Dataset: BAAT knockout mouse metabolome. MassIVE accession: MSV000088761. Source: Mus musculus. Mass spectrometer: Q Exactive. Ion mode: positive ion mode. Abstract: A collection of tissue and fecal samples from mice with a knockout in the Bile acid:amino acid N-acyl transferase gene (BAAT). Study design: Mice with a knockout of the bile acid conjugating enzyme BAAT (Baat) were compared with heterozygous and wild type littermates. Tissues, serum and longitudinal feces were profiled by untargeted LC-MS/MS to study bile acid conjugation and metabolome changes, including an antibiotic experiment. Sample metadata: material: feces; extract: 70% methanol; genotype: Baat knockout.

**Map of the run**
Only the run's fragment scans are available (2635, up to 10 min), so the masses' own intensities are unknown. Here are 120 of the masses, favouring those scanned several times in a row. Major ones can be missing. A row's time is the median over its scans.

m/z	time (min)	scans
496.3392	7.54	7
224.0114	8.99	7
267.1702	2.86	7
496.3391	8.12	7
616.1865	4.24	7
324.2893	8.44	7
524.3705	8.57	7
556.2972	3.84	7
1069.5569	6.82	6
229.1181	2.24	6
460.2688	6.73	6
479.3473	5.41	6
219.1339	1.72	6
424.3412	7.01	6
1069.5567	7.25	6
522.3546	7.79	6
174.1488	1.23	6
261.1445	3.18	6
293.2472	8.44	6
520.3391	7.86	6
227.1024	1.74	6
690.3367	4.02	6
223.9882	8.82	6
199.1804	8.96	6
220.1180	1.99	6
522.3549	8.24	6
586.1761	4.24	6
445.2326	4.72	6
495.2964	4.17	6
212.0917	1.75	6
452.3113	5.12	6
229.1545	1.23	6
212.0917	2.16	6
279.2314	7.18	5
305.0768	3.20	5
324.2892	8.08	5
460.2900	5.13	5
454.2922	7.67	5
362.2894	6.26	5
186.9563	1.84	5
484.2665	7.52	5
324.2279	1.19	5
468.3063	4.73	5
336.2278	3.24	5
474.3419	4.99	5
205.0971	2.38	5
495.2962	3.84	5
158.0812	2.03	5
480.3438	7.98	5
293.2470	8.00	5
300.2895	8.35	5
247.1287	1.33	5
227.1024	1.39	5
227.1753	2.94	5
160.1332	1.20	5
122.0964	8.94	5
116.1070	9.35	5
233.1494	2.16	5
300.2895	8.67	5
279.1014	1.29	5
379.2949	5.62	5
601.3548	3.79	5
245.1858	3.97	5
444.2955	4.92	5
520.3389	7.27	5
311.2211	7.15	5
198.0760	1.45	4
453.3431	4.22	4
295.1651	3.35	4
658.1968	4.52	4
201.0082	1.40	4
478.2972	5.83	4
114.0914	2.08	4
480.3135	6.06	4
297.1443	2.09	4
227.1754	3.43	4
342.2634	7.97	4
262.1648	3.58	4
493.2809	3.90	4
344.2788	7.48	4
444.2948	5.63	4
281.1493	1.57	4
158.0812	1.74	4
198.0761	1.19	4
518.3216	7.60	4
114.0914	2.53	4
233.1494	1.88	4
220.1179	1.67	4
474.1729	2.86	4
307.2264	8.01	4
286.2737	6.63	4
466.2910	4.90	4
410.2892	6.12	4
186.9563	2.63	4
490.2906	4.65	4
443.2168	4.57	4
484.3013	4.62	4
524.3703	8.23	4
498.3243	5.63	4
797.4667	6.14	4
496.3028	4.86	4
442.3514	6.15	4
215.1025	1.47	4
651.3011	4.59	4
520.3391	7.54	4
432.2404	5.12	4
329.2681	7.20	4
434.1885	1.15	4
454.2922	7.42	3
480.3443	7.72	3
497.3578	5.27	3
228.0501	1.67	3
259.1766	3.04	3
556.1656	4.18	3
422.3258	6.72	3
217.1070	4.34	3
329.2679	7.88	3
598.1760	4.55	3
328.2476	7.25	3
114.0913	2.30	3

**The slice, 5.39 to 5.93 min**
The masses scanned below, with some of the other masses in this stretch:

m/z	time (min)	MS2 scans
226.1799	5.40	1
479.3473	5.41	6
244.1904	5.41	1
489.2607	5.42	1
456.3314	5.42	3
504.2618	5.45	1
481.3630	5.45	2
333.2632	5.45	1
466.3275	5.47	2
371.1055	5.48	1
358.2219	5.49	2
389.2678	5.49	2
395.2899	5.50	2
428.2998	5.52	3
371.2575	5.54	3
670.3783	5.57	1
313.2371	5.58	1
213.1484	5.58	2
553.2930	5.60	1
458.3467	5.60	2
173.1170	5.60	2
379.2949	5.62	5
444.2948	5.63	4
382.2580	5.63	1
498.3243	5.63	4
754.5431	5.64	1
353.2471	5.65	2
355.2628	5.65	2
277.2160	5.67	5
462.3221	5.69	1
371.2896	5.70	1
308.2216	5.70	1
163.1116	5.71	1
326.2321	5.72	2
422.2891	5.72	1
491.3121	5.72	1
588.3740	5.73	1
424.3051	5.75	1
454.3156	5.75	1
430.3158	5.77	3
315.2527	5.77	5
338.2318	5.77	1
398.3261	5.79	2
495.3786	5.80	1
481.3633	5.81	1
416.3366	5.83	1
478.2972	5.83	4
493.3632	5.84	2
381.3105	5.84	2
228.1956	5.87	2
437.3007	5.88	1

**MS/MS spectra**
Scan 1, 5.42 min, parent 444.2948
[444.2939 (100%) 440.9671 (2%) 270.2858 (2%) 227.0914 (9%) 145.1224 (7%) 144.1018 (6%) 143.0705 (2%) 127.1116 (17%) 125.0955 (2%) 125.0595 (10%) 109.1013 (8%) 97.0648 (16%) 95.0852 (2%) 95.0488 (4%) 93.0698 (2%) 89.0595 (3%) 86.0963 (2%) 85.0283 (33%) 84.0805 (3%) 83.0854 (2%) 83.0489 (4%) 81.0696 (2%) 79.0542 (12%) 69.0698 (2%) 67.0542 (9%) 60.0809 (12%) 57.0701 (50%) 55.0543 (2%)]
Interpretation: Assigned ions: 85.0283 C4H5O2+, 57.0701 C4H9+. The ion is C23H42NO7+. Class: Fatty Acyls. May be an in-source fragment.

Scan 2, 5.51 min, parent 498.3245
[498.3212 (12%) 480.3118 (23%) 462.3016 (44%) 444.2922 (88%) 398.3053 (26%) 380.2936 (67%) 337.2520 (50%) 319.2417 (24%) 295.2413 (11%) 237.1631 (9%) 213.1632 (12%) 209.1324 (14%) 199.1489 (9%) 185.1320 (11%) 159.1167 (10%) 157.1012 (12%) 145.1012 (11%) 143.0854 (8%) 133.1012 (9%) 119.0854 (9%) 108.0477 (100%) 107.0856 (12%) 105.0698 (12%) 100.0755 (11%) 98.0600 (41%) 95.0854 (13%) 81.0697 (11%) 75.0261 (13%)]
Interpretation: Mass differences fit 3 H2O to 444.2922. Fragment formulas: 462.3016 C27H44NO3S+, 444.2922 C27H42NO2S+, 380.2936 C26H38NO+, 337.2520 C24H33O+, 108.0477 C3H10NOS+, 98.0600 C5H8NO+. Tentatively CC(CCC(=O)NCCS(C)=O)C1CCC2C3C(O)CC4CC(O)CCC4(C)C3CC(O)C12C (C27H47NO5S, [M+H]+). Class: Steroids and steroid derivatives.
Candidates for C27H47NO5S [M+H]+, with the chance of each:
  CC(CCC(=O)NCCS(C)=O)C1CCC2C3C(O)CC4CC(O)CCC4(C)C3CC(O)C12C, p=59%
  other, p=41%

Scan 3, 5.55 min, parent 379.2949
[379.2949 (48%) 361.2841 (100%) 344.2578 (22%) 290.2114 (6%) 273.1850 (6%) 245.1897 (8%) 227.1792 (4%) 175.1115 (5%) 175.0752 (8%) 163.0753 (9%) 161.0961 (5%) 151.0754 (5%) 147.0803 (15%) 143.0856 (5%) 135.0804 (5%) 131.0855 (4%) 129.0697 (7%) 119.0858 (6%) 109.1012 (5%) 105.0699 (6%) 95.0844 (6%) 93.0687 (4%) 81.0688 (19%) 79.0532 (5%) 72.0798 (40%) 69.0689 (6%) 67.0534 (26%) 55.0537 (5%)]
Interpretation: Mass differences fit H2O to 361.2841, H2O + NH3 to 344.2578. Ion C22H39N2O3+, likely [M+H]+ of C22H38N2O3; structure open.

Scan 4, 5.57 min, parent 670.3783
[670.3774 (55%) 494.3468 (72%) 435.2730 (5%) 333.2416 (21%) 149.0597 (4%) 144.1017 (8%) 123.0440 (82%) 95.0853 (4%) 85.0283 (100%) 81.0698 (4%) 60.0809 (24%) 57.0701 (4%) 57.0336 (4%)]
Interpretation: Assigned ions: 494.3468 C28H48NO6+, 333.2416 C21H33O3+, 144.1017 C7H14NO2+, 123.0440 C7H7O2+, 85.0283 C4H5O2+, 60.0809 C3H10N+. Ion C34H56NO12+, likely [M+H]+ of C34H55NO12; structure open. Class: Fatty Acyls.
Candidates for C34H55NO12 [M+H]+, with the chance of each:
  C[N+](C)(C)CC(CC(=O)[O-])OC(=O)CCCCCCCCCCCCCCc1cc(O)cc(OC2OC(C(=O)O)C(O)C(O)C2O)c1 (in silico), p=22%
  other, p=78%

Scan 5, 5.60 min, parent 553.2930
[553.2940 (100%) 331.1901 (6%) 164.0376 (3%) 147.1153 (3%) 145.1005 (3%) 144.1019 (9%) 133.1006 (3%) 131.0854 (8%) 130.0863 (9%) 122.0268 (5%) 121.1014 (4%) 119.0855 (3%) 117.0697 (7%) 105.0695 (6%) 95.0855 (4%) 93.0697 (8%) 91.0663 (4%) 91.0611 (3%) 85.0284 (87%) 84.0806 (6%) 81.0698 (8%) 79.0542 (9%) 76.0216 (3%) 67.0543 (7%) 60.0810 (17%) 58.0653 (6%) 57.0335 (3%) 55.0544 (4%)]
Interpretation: Ion formula probably C26H46N2NaO7S+. Another ion of the same compound would help confirm this.

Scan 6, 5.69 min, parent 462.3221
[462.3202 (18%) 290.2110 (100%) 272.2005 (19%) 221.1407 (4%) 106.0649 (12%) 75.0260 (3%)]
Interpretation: Low-mass fragments fit 106.0649 C7H8N+. Tentative formulas, best first: C27H44NO5+ 0.20.

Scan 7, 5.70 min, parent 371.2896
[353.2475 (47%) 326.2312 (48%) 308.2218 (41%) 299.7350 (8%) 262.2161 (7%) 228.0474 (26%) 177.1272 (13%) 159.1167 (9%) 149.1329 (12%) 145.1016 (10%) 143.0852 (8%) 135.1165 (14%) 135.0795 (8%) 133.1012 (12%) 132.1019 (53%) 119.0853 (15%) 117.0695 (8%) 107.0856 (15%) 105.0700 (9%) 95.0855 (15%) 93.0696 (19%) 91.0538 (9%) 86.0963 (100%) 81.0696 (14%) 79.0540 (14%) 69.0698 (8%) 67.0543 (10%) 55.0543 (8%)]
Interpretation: Mass differences fit C2H7N to 326.2312. Low-mass fragments fit 132.1019 C6H14NO2+, 119.0853 C9H11+, 107.0856 C8H11+, 93.0696 C7H9+, 86.0963 C5H12N+. Commonly read as 86.0963 (leucine or isoleucine immonium), though other structures fit. Tentative formulas, best first: C20H39N2O4+ 0.56. If right, neutral C20H38N2O4, [M+H]+.

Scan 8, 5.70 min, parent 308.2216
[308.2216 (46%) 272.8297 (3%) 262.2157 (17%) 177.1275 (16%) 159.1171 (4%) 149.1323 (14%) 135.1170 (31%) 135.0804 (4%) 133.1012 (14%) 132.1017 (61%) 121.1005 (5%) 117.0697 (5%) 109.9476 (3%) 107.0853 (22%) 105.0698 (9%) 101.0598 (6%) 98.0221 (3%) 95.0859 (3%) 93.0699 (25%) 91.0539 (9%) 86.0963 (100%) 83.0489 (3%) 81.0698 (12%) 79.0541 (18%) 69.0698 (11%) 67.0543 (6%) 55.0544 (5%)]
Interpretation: Level 3: related to FA 10:2 amide of leucine, with +C2H2 (+26.0157 Da). Likely C18H29NO3, observed as [M+H]+. Reads as C2H2 more (two carbons and a double bond). Treat the relationship as a lead only.

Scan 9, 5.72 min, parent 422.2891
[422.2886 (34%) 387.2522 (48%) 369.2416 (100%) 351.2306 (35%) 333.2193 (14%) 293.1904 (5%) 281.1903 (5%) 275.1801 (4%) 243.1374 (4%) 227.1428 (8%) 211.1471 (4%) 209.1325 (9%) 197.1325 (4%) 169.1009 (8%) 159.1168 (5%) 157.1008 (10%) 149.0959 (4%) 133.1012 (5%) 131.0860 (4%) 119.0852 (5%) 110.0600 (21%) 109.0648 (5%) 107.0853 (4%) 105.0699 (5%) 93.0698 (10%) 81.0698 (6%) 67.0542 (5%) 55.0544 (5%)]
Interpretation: Mass differences fit H2O + NH3 to 387.2522. Ion formula probably C24H40NO5+. Class: Steroids and steroid derivatives.

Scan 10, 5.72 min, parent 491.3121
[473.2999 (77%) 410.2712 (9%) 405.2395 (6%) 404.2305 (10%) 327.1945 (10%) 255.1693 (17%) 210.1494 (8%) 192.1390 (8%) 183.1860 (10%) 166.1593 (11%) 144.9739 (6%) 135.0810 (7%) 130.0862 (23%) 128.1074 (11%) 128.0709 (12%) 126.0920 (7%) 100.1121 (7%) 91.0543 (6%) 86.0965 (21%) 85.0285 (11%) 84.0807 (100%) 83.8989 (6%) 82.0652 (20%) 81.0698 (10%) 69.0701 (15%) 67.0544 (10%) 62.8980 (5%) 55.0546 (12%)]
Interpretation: Peaks explained: 473.2999 C27H41N2O5+, 130.0862 C6H12NO2+, 86.0965 C5H12N+, 84.0807 C5H10N+. Ion formula probably C27H43N2O6+.

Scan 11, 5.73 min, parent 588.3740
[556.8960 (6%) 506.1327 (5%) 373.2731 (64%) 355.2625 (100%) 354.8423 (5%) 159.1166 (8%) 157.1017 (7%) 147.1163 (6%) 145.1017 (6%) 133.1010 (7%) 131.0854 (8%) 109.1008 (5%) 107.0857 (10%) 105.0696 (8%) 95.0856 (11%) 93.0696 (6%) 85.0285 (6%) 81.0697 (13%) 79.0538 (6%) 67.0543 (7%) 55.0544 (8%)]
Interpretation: The ion is C30H54NO10+. Much of the strong signal is not assigned to this ion.

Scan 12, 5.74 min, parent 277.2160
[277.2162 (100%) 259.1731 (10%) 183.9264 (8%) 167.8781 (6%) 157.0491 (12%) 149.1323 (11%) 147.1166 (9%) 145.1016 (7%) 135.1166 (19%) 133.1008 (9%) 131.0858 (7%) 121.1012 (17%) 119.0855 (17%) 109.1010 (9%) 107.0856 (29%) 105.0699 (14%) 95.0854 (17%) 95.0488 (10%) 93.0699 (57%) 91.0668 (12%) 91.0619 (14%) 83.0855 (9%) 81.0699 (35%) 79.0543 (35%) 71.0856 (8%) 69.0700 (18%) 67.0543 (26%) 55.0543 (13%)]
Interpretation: Peaks explained: 135.1166 C10H15+, 107.0856 C8H11+, 93.0699 C7H9+, 81.0699 C6H9+, 79.0543 C6H7+, 67.0543 C5H7+. The ion is C18H29O2+. May be an in-source fragment.

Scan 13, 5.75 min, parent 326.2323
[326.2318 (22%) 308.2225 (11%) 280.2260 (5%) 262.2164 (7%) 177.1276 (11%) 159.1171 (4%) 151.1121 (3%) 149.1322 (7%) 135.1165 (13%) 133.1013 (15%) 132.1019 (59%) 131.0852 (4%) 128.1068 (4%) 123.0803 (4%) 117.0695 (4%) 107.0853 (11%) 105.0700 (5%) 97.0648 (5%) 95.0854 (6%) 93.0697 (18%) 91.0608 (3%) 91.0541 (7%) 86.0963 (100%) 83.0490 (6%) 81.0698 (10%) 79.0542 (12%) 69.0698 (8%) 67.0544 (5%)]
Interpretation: The ion is C18H32NO4+. Class: Carboxylic acids and derivatives.

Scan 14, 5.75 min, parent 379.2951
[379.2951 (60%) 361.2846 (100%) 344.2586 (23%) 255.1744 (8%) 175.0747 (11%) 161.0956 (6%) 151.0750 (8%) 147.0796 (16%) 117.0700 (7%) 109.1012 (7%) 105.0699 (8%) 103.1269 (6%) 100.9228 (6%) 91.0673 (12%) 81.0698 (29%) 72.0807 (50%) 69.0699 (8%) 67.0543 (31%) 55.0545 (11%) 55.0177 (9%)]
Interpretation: Ion C22H39N2O3+, likely [M+H]+ of C22H38N2O3; structure open.

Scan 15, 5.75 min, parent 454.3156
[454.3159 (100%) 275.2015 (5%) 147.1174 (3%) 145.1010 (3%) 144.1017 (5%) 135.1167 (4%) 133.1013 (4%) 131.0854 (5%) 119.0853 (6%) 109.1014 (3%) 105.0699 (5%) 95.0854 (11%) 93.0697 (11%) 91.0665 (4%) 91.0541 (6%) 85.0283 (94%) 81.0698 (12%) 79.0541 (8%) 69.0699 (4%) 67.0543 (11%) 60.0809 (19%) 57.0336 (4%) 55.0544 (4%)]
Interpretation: Peaks explained: 85.0283 C4H5O2+, 60.0809 C3H10N+. acylcarnitine; CAR 18:3;O2; C25H43NO6; [M+H]+.

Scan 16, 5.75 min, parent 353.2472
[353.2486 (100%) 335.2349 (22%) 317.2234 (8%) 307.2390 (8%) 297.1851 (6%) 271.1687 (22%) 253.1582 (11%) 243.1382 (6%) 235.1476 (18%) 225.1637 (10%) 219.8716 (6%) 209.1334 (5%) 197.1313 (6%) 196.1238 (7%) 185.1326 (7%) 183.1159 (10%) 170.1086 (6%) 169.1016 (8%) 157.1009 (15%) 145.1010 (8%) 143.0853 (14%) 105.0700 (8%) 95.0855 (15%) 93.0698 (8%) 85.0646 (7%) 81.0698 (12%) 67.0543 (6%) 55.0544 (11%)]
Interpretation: Fragment formulas: 271.1687 C18H23O2+, 235.1476 C18H19+, 157.1009 C12H13+. The ion is C24H33O2+. Class: Steroids and steroid derivatives. May be an in-source fragment.

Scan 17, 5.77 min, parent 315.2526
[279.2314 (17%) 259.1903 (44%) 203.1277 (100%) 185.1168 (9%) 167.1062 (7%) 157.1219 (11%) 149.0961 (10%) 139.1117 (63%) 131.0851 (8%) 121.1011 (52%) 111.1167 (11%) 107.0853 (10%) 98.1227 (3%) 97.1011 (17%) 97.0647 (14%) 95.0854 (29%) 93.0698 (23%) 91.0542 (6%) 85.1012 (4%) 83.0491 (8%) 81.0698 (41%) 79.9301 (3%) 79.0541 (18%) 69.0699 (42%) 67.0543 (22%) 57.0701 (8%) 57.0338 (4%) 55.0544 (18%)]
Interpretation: Dibutyl sebacate, CCCCOC(=O)CCCCCCCCC(=O)OCCCC; C18H34O4, [M+H]+. No standard was run. Class: Fatty Acyls.
Candidates for C18H34O4 [M+H]+, with the chance of each:
  Dibutyl sebacate, CCCCOC(=O)CCCCCCCCC(=O)OCCCC, p=90%
  other, p=10%

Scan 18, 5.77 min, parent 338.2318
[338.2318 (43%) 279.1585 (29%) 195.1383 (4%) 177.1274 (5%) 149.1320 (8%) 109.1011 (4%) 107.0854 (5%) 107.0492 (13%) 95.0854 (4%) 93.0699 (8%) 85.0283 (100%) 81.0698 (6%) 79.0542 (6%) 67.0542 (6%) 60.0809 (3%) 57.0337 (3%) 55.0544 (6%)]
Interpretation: Fragment formulas: 279.1585 C16H23O4+, 85.0283 C4H5O2+. acylcarnitine; CAR 12:3; C19H31NO4; [M+H]+.

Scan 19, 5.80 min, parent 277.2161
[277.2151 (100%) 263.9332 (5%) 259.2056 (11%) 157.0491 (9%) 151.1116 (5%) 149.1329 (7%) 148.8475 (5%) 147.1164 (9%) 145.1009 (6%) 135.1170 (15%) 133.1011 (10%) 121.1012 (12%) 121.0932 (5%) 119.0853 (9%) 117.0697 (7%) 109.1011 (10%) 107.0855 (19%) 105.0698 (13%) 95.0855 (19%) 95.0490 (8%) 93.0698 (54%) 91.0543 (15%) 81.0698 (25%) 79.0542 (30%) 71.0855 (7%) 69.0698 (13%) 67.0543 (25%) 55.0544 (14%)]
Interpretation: Peaks explained: 93.0698 C7H9+, 81.0698 C6H9+, 79.0542 C6H7+, 67.0543 C5H7+. The ion is C18H29O2+.

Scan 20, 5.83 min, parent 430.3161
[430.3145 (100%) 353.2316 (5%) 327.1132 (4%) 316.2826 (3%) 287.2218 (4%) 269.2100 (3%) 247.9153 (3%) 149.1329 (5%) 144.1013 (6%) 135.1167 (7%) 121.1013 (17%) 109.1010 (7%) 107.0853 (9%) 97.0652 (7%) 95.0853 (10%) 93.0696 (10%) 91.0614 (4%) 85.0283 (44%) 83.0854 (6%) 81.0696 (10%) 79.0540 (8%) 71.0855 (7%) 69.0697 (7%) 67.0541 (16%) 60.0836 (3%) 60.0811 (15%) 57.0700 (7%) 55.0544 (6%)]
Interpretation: acylcarnitine; CAR 16:1;O2; C23H43NO6; [M+H]+.

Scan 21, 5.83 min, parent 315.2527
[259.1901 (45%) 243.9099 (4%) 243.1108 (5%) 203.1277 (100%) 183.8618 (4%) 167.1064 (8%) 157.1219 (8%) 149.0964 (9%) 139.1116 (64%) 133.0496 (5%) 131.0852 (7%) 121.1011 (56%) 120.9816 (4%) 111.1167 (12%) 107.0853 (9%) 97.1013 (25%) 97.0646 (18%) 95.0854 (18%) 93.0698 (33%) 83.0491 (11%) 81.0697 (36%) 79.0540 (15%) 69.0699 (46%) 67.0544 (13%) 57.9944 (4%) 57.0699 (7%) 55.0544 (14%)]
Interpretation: Fragments: 203.1277 C10H19O4+, 139.1116 C9H15O+. [M+H]+ of Dibutyl sebacate (C18H34O4); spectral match. C(CCCCCCC(=O)OCCCC)CC(=O)OCCCC. (Lipids and lipid-like molecules > Fatty Acyls)

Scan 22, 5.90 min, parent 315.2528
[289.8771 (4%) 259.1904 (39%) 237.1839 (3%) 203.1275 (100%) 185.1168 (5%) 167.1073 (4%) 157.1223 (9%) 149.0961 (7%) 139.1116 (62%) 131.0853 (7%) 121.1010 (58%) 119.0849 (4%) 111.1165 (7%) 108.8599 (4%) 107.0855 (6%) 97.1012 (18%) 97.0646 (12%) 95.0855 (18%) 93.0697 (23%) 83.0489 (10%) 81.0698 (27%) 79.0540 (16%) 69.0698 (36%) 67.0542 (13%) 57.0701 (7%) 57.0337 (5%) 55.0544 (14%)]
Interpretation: [M+H]+, C18H34O4, CCCCOC(=O)CCCCCCCCC(=O)OCCCC, Dibutyl sebacate [level 2]. Belongs to Lipids and lipid-like molecules > Fatty Acyls.

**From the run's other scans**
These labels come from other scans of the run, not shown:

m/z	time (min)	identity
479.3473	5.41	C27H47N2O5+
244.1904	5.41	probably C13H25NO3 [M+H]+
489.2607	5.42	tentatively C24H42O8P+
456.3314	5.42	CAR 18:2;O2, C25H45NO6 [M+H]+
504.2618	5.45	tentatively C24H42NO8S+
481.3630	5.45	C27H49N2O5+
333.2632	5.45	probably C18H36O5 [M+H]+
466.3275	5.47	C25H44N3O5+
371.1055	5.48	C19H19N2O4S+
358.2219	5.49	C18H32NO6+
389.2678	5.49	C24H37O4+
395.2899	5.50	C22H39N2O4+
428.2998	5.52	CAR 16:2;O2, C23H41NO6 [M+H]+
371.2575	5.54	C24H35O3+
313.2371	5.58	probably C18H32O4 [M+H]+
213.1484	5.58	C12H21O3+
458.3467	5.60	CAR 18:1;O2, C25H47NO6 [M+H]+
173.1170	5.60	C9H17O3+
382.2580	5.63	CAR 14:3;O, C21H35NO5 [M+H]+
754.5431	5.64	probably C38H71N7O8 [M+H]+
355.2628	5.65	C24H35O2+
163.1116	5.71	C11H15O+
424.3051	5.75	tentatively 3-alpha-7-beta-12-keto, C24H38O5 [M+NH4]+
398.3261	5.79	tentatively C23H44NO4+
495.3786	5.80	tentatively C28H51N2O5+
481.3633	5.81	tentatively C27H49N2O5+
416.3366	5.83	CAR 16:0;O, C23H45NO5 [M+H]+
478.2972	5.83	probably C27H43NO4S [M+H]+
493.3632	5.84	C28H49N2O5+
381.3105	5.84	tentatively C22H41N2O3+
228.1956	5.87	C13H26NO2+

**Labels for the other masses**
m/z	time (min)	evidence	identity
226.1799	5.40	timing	probably [M+H-H2O]+ of the molecule that gives 244.1904 (C13H25NO3)
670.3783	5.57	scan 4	probably C34H55NO12 [M+H]+
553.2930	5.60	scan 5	tentatively C26H46N2NaO7S+
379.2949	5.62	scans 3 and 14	probably C22H38N2O3 [M+H]+
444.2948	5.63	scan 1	C23H42NO7+
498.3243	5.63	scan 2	tentatively CC(CCC(=O)NCCS(C)=O)C1CCC2C3C(O)CC4CC(O)CCC4(C)C3CC(O)C12C, C27H47NO5S [M+H]+
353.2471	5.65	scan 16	C24H33O2+
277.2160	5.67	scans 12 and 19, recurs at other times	C18H29O2+ (perhaps background, or a peak's tail)
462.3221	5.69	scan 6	no label
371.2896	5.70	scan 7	no label
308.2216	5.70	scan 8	probably C18H29NO3 [M+H]+
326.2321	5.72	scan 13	C18H32NO4+
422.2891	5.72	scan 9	tentatively C24H40NO5+
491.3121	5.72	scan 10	tentatively C27H43N2O6+
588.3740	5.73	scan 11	probably C30H54NO10+ (the spectrum may be mixed)
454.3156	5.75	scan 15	CAR 18:3;O2, C25H43NO6 [M+H]+
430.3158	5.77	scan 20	CAR 16:1;O2, C23H43NO6 [M+H]+
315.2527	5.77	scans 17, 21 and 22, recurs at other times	Dibutyl sebacate, C18H34O4 [M+H]+, usually a lab contaminant (perhaps background, or a peak's tail)
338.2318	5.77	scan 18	CAR 12:3, C19H31NO4 [M+H]+
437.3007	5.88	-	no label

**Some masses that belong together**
- At 5.41 min, 2 masses probably come from one molecule, C13H25NO3: 244.1904 [M+H]+ and 226.1799 [M+H-H2O]+.